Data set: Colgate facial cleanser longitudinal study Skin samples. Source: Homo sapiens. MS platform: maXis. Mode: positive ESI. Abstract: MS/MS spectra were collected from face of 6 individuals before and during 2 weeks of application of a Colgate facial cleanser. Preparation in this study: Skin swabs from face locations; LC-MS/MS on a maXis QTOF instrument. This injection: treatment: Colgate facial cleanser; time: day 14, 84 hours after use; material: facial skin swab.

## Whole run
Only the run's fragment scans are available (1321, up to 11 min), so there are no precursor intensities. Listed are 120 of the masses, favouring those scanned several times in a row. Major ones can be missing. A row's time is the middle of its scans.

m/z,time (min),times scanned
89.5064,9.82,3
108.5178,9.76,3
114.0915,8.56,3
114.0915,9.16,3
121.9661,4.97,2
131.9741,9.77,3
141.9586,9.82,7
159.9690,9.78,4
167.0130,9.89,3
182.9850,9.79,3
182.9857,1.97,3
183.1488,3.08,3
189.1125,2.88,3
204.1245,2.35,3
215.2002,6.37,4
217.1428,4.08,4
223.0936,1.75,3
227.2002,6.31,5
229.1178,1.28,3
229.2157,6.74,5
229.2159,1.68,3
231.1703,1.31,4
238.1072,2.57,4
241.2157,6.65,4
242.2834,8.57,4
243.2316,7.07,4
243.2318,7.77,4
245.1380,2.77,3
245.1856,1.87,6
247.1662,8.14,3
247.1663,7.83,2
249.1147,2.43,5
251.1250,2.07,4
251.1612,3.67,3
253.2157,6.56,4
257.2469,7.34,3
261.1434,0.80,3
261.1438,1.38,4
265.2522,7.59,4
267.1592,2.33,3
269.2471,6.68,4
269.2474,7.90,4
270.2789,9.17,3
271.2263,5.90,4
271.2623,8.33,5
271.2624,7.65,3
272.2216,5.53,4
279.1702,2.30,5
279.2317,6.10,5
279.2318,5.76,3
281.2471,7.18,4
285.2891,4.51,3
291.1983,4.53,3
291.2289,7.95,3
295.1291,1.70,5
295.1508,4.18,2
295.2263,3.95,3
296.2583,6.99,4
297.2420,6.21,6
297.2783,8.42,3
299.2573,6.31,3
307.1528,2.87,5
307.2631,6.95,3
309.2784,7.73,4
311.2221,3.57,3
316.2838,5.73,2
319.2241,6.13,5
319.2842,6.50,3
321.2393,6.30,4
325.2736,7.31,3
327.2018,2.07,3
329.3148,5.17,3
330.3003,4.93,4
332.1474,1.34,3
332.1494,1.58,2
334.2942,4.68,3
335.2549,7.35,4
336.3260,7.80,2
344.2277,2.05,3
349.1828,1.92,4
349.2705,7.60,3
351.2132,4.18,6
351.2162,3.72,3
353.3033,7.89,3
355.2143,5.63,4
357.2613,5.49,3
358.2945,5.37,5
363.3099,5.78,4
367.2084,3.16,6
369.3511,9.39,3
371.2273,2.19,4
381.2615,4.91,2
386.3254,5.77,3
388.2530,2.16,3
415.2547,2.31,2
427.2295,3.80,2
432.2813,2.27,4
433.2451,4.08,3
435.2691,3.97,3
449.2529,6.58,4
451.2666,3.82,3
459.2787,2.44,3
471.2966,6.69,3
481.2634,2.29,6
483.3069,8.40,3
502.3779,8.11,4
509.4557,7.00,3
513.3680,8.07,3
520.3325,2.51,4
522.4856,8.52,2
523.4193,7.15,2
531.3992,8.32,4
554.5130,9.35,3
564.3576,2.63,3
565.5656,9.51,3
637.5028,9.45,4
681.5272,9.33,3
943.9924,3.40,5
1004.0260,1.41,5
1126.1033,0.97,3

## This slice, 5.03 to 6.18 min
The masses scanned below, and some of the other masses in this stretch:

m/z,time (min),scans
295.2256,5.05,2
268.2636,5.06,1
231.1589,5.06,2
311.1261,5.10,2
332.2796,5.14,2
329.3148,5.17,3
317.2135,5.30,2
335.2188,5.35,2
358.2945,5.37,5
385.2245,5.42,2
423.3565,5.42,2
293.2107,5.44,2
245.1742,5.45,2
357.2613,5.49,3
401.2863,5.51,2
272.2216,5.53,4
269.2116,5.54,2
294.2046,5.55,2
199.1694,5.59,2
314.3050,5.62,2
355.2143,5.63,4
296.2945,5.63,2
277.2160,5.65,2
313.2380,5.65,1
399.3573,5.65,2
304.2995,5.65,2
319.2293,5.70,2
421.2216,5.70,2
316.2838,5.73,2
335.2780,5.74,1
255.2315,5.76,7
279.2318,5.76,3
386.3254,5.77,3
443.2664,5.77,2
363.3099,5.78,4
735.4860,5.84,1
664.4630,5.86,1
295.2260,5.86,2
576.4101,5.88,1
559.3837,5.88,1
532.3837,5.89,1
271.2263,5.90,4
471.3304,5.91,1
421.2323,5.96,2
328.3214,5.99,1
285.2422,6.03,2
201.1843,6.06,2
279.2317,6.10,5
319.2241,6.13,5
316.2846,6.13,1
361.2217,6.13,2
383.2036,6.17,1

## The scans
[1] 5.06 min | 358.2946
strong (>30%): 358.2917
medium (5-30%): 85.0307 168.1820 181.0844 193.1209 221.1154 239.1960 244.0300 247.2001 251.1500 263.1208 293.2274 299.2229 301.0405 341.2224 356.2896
Tentative composition C20H40NO4+. A better scan would help confirm this. Much of the strong signal is not assigned to this ion.

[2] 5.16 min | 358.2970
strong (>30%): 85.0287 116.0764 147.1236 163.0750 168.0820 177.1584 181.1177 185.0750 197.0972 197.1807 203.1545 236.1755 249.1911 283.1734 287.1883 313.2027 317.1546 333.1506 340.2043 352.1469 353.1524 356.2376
Small ions: 147.1236 C5H15N4O+, 85.0287 C4H5O2+.

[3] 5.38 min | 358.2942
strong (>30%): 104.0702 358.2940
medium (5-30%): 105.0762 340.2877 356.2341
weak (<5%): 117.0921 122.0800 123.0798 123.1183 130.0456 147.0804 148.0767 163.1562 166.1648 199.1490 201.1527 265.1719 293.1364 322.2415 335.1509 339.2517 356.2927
Ion formula C20H40NO4+; adduct and structure open. Confidence 0.92.
Peaks: 104.0702 C4H10NO2+; 117.0921 C6H13O2+; 122.0800 C4H12NO3+; 123.0798 C8H11O+; 147.0804 C10H11O+; 148.0767 C9H10NO+; 358.2940 C20H40NO4+ (precursor)

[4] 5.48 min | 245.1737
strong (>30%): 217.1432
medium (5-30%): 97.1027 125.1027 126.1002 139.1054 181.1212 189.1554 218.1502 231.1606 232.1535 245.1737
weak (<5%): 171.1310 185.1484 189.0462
Likely formula C13H24O4 ([M+H]+, ion C13H25O4+). Confidence 0.93.
Structure candidates for C13H24O4 [M+H]+, most likely first: Diethyl azelate, CCOC(=O)CCCCCCCC(=O)OCC: 0.13; diethyl 2-hexylpropanedioate, CCCCCCC(C(=O)OCC)C(=O)OCC: 0.05; something else: 0.82
Peaks: 181.1212 C11H17O2+; 217.1432 C11H21O4+ (loss of C2H4); 231.1606 C12H23O4+ (loss of CH2); 245.1737 C13H25O4+ (precursor)

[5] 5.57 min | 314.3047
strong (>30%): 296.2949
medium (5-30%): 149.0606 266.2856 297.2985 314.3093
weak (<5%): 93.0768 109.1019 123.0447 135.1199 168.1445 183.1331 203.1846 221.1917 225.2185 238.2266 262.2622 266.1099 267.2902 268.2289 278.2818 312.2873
Likely formula C19H39NO2 ([M+H]+, ion C19H40NO2+). Confidence 0.95.
Peaks: 266.2856 C18H36N+ (loss of CH4O2); 296.2949 C19H38NO+ (loss of H2O)

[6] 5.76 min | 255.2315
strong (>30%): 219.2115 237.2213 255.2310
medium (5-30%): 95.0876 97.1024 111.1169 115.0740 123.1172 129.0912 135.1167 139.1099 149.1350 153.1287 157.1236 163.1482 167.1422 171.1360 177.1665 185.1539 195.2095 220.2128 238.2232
[M+H]+ of FA 16:1, C16H30O2. Confidence 0.93.
Peaks: 111.1169 C8H15+; 115.0740 C6H11O2+; 123.1172 C9H15+; 129.0912 C7H13O2+; 135.1167 C10H15+; 167.1422 C11H19O+ (loss of C5H12O); 185.1539 C11H21O2+ (loss of C5H10); 195.2095 C14H27+ (loss of C2H4O2); 219.2115 C16H27+ (loss of 2 H2O); 237.2213 C16H29O+ (loss of H2O); 255.2310 C16H31O2+ (precursor)

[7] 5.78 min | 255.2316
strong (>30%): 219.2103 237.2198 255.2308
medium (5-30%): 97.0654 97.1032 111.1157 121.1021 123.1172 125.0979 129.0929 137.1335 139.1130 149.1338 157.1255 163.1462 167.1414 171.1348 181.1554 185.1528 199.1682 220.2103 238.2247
Ion formula C16H31O2+; adduct and structure open. Confidence 1.00.
Structure candidates for C16H30O2 [M+H]+, most likely first: 5-hexadecanolide, CCCCCCCCCCCC1CCCC(=O)O1: 0.06; 5-Dodecyldihydro-2(3H)-furanone, CCCCCCCCCCCCC1CCC(=O)O1: 0.04; something else: 0.90
Peaks: 97.0654 C6H9O+; 111.1157 C8H15+; 121.1021 C9H13+; 123.1172 C9H15+; 137.1335 C10H17+; 167.1414 C11H19O+ (loss of C5H12O); 185.1528 C11H21O2+ (loss of C5H10); 199.1682 C12H23O2+ (loss of C4H8); 219.2103 C16H27+ (loss of 2 H2O); 237.2198 C16H29O+ (loss of H2O); 255.2308 C16H31O2+ (precursor)

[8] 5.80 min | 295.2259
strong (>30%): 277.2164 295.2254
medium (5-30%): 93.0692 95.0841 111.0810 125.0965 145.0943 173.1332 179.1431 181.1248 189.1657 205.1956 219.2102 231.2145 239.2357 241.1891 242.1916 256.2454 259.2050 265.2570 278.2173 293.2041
Ion formula C18H31O3+; adduct and structure open. Confidence 0.99.
Peaks: 93.0692 C7H9+; 95.0841 C7H11+; 111.0810 C7H11O+; 125.0965 C8H13O+; 179.1431 C12H19O+; 205.1956 C15H25+ (loss of C3H6O3); 219.2102 C16H27+ (loss of C2H4O3); 239.2357 C16H31O+ (loss of C2O2); 259.2050 C18H27O+ (loss of 2 H2O); 277.2164 C18H29O2+ (loss of H2O); 295.2254 C18H31O3+ (precursor)

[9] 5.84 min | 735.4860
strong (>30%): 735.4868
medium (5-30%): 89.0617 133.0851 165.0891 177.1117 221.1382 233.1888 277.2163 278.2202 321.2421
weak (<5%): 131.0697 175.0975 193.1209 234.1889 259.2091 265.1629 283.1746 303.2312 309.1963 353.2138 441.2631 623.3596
Tentatively CCCCCCCCc1ccc(OCCOCCOCCOCCOCCOCCOCCOCCOCCOCCOCCOCCO)cc1 or a related isomer (C38H70O13, [M+H]+). Confidence 0.50.
Peaks: 131.0697 C6H11O3+; 133.0851 C6H13O3+; 175.0975 C8H15O4+; 177.1117 C8H17O4+; 193.1209 C12H17O2+; 221.1382 C10H21O5+; 233.1888 C16H25O+; 265.1629 C12H25O6+; 277.2163 C18H29O2+; 283.1746 C12H27O7+; 303.2312 C20H31O2+; 321.2421 C20H33O3+; 353.2138 C16H33O8+; 623.3596 C30H55O13+; 735.4868 C38H71O13+ (precursor)

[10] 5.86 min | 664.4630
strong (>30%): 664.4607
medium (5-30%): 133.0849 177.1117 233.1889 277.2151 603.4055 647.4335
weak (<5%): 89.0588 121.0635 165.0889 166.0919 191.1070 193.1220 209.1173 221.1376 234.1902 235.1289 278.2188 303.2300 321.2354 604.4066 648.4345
Ion formula C34H66NO11+; adduct and structure open. Confidence 0.94.
Peaks: 89.0588 C4H9O2+; 121.0635 C8H9O+; 133.0849 C6H13O3+; 177.1117 C8H17O4+; 191.1070 C12H15O2+; 193.1220 C12H17O2+; 209.1173 C12H17O3+; 221.1376 C10H21O5+; 233.1889 C16H25O+; 277.2151 C18H29O2+; 303.2300 C20H31O2+; 603.4055 C32H59O10+ (loss of C2H7NO); 647.4335 C34H63O11+ (loss of NH3); 664.4607 C34H66NO11+ (precursor)

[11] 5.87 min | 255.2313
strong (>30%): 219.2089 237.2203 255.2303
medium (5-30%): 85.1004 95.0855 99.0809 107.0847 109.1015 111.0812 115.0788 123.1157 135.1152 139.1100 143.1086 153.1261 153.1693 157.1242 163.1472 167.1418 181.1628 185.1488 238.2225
Ion formula C16H31O2+; adduct and structure open. Confidence 1.00.
Peaks: 85.1004 C6H13+; 95.0855 C7H11+; 99.0809 C6H11O+; 107.0847 C8H11+; 109.1015 C8H13+; 111.0812 C7H11O+; 123.1157 C9H15+; 153.1261 C10H17O+; 167.1418 C11H19O+ (loss of C5H12O); 219.2089 C16H27+ (loss of 2 H2O); 237.2203 C16H29O+ (loss of H2O); 255.2303 C16H31O2+ (precursor)

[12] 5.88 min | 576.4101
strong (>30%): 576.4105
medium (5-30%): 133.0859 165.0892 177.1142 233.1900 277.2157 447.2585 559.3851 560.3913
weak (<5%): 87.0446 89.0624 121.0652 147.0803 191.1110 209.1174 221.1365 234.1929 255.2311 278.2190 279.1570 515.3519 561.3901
Ion formula C30H58NO9+; adduct and structure open. Confidence 1.00. Class: Benzene and substituted derivatives.
Peaks: 87.0446 C4H7O2+; 121.0652 C8H9O+; 133.0859 C6H13O3+; 147.0803 C10H11O+; 209.1174 C12H17O3+; 221.1365 C10H21O5+; 233.1900 C16H25O+; 255.2311 C16H31O2+; 277.2157 C18H29O2+; 279.1570 C16H23O4+; 447.2585 C22H39O9+; 559.3851 C30H55O9+ (loss of NH3); 576.4105 C30H58NO9+ (precursor)

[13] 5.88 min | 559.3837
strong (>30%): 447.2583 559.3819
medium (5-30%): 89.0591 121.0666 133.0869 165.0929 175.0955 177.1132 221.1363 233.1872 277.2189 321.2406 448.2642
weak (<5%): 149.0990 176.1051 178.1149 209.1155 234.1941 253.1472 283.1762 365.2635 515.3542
Likely formula C30H54O9 ([M+H]+, ion C30H55O9+). Confidence 0.94.
Structure candidates for C30H54O9 [M+H]+, most likely first: Anapoe-X-114, CC(C)(C)CC(C)(C)c1ccc(OCCOCCOCCOCCOCCOCCOCCOCCO)cc1: 0.46; something else: 0.54
Peaks: 89.0591 C4H9O2+; 133.0869 C6H13O3+; 175.0955 C8H15O4+; 177.1132 C8H17O4+; 209.1155 C12H17O3+; 221.1363 C10H21O5+; 283.1762 C12H27O7+; 321.2406 C20H33O3+; 447.2583 C22H39O9+; 515.3542 C28H51O8+ (loss of C2H4O); 559.3819 C30H55O9+ (precursor)

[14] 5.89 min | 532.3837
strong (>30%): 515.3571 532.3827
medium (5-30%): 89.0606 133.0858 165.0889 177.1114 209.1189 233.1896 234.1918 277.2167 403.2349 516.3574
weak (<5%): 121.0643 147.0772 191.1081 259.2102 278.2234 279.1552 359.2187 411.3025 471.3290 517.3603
Likely CC(C)(C)CC(C)(C)c1ccc(OCCOCCOCCOCCOCCOCCOCCO)cc1 (C28H50O8, [M+NH4]+). Confidence 0.74.
Structure candidates for C28H50O8 [M+NH4]+, most likely first: CC(C)(C)CC(C)(C)c1ccc(OCCOCCOCCOCCOCCOCCOCCO)cc1: 0.74; CCCCCC(C)(C)c1ccc(OCCOCCOCCOCCOCCOCCOCCO)cc1: 0.04; something else: 0.22
Peaks: 121.0643 C8H9O+; 233.1896 C16H25O+ from *CCOc1ccc(C(C)(C)CC(C)(C)C)cc1; 277.2167 C18H29O2+ from *CCOCCOc1ccc(C(C)(C)CC(C)(C)C)cc1; 403.2349 C20H35O8+ from *c1ccc(OCCOCCOCCOCCOCCOCCOCCO)cc1; 471.3290 C26H47O7+ from *OCCOCCOCCOCCOCCOCCOc1ccc(C(C)(C)CC(C)(C)C)cc1; 515.3571 C28H51O8+ (loss of NH3); 532.3827 C28H54NO8+ (precursor)

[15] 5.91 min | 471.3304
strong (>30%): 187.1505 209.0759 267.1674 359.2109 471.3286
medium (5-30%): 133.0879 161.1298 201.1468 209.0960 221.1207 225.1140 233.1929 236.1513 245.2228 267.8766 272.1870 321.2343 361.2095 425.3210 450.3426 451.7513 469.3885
Tentative composition C26H47O7+. A better scan would help confirm this. Much of the strong signal is not assigned to this ion.

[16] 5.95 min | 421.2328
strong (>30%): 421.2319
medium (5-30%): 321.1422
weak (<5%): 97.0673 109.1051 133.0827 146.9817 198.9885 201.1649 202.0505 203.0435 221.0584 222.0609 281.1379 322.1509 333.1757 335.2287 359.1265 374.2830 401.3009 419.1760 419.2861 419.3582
Tentative: Tri(butoxyethyl)phosphate (C18H39O7P, [M+Na]+), CCCCOCCOP(=O)(OCCOCCCC)OCCOCCCC, or a close isomer.
Peaks: 146.9817 C2H5NaO4P+; 203.0435 C6H13NaO4P+; 321.1422 C12H27NaO6P+; 421.2319 C18H39NaO7P+ (precursor)

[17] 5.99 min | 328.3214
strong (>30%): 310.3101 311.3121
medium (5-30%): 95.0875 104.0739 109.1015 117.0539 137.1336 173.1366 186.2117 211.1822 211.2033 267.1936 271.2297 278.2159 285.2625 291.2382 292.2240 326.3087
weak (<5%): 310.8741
Ion formula C20H42NO2+; adduct and structure open. Confidence 0.93.
Structure candidates for C20H41NO2 [M+H]+, most likely first: N,N-Dimethylsphingosine, CCCCCCCCCCCCCC=CC(O)C(CO)N(C)C: 0.14; 14-hydroxyicosanamide, CCCCCCC(O)CCCCCCCCCCCCC(N)=O: 0.03; something else: 0.83
Peaks: 109.1015 C8H13+; 137.1336 C10H17+; 310.3101 C20H40NO+ (loss of H2O)

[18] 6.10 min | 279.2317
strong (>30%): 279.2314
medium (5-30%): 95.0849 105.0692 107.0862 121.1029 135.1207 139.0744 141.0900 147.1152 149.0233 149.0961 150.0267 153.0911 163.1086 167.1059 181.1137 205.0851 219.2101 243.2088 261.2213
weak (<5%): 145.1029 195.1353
Ion formula C18H31O2+; adduct and structure open. Confidence 1.00.
Peaks: 95.0849 C7H11+; 105.0692 C8H9+; 107.0862 C8H11+; 139.0744 C8H11O2+; 141.0900 C8H13O2+; 149.0961 C10H13O+; 153.0911 C9H13O2+; 167.1059 C10H15O2+; 219.2101 C16H27+ (loss of C2H4O2); 243.2088 C18H27+ (loss of 2 H2O); 261.2213 C18H29O+ (loss of H2O); 279.2314 C18H31O2+ (precursor)

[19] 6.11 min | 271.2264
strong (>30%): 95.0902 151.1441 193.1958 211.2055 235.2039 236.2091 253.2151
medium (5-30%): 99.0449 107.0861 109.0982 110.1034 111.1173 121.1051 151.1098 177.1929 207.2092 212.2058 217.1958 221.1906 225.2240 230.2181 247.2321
Ion formula C16H31O3+; adduct and structure open. Confidence 0.96.
Peaks: 99.0449 C5H7O2+; 107.0861 C8H11+; 111.1173 C8H15+; 193.1958 C14H25+ (loss of C2H6O3); 207.2092 C15H27+ (loss of CH2O2 + H2O); 211.2055 C14H27O+ (loss of C2H4O2); 217.1958 C16H25+ (loss of 3 H2O); 221.1906 C15H25O+; 235.2039 C16H27O+ (loss of 2 H2O); 253.2151 C16H29O2+ (loss of H2O)

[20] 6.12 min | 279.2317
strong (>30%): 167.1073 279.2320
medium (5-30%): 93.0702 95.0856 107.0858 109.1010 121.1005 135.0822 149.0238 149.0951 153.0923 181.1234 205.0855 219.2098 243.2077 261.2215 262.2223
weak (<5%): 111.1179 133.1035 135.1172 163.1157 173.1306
Ion formula C18H31O2+; adduct and structure open. Confidence 1.00.
Peaks: 93.0702 C7H9+; 95.0856 C7H11+; 107.0858 C8H11+; 109.1010 C8H13+; 111.1179 C8H15+; 121.1005 C9H13+; 135.1172 C10H15+; 149.0951 C10H13O+; 167.1073 C10H15O2+; 181.1234 C11H17O2+ (loss of C7H14); 219.2098 C16H27+ (loss of C2H4O2); 261.2215 C18H29O+ (loss of H2O); 279.2320 C18H31O2+ (precursor)

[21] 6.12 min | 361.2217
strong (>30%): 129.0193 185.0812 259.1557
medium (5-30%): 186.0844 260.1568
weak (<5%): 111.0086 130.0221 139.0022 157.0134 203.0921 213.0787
Level 2: Tributyl citrate | C18H32O7 | [M+H]+ | CCCCOC(=O)CC(O)(CC(=O)OCCCC)C(=O)OCCCC.
Peaks: 111.0086 C5H3O3+; 129.0193 C5H5O4+; 157.0134 C6H5O5+; 185.0812 C9H13O4+; 259.1557 C13H23O5+

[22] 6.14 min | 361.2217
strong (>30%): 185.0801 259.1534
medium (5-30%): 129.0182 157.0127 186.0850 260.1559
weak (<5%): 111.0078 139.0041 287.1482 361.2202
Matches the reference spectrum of Tributyl citrate. Formula C18H32O7, ion [M+H]+, structure CCCCOC(=O)CC(O)(CC(=O)OCCCC)C(=O)OCCCC.
Peaks: 111.0078 C5H3O3+; 129.0182 C5H5O4+; 157.0127 C6H5O5+; 185.0801 C9H13O4+; 259.1534 C13H23O5+; 361.2202 C18H33O7+ (precursor)

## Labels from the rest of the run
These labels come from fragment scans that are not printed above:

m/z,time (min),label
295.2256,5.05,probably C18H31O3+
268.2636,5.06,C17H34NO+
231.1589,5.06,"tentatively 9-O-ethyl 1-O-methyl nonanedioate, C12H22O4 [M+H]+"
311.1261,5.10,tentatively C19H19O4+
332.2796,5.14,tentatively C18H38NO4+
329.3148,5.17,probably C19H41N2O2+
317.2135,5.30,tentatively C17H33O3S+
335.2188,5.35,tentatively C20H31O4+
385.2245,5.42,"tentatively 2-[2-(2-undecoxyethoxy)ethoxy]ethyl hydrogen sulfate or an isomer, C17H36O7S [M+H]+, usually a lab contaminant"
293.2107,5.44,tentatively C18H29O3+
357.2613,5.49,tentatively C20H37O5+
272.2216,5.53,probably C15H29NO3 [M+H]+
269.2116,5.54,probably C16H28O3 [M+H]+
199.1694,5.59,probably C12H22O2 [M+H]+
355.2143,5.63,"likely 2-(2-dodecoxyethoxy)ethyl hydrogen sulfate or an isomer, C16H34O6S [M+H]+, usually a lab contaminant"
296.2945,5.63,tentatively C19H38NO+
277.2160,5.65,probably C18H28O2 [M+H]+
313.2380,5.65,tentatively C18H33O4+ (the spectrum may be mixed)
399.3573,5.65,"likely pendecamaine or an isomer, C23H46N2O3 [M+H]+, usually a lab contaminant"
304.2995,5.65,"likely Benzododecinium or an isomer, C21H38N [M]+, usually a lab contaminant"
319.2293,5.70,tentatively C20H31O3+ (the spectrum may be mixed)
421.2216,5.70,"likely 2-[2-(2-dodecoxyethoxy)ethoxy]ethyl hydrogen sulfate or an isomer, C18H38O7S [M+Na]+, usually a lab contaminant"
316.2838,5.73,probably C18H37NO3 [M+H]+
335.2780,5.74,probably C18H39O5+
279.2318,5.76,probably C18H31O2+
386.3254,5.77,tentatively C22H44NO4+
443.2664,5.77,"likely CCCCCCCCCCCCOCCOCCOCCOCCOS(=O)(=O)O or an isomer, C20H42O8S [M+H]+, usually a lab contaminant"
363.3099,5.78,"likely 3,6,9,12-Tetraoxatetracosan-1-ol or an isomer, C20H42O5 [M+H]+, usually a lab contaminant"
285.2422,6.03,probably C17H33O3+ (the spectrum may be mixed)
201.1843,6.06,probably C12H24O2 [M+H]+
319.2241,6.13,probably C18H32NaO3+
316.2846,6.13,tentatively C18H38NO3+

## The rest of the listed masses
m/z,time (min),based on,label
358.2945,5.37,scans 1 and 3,tentatively C20H40NO4+ (the spectrum may be mixed)
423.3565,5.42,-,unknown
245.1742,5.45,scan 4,probably C13H24O4 [M+H]+
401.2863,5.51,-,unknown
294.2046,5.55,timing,probably [M+Na]+ of the molecule that gives 272.2216 (C15H29NO3)
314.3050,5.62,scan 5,probably C19H39NO2 [M+H]+
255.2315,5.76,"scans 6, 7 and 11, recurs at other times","FA 16:1, C16H30O2 [M+H]+ (perhaps background, or a peak's tail)"
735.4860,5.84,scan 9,"tentatively CCCCCCCCc1ccc(OCCOCCOCCOCCOCCOCCOCCOCCOCCOCCOCCOCCO)cc1 or an isomer, C38H70O13 [M+H]+, usually a lab contaminant"
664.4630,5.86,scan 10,C34H66NO11+
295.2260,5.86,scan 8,C18H31O3+
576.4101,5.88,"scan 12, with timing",probably [M+NH4]+ of the molecule that gives 559.3837 (C30H54O9)
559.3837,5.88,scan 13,probably C30H54O9 [M+H]+
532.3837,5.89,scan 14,"likely CC(C)(C)CC(C)(C)c1ccc(OCCOCCOCCOCCOCCOCCOCCO)cc1, C28H50O8 [M+NH4]+, usually a lab contaminant"
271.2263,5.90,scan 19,C16H31O3+
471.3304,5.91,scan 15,tentatively C26H47O7+ (the spectrum may be mixed)
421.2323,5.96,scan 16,"tentatively Tri(butoxyethyl)phosphate or an isomer, C18H39O7P [M+Na]+, usually a lab contaminant"
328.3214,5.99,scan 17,C20H42NO2+
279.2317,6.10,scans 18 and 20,C18H31O2+
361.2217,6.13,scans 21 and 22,"putatively Tributyl citrate, C18H32O7 [M+H]+, usually a lab contaminant"
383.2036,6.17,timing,"probably [M+Na]+ of the molecule that gives 361.2217 (putatively Tributyl citrate), usually a lab contaminant"

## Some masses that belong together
- At 5.53 min, 2 masses probably come from one molecule, C15H29NO3: 272.2216 [M+H]+ and 294.2046 [M+Na]+.
- At 5.88 min, 2 masses probably come from one molecule, C30H54O9: 559.3837 [M+H]+ and 576.4101 [M+NH4]+.
- At 6.13 min, 2 masses probably come from one molecule, putatively Tributyl citrate (C18H32O7), usually a lab contaminant: 361.2217 [M+H]+ and 383.2036 [M+Na]+.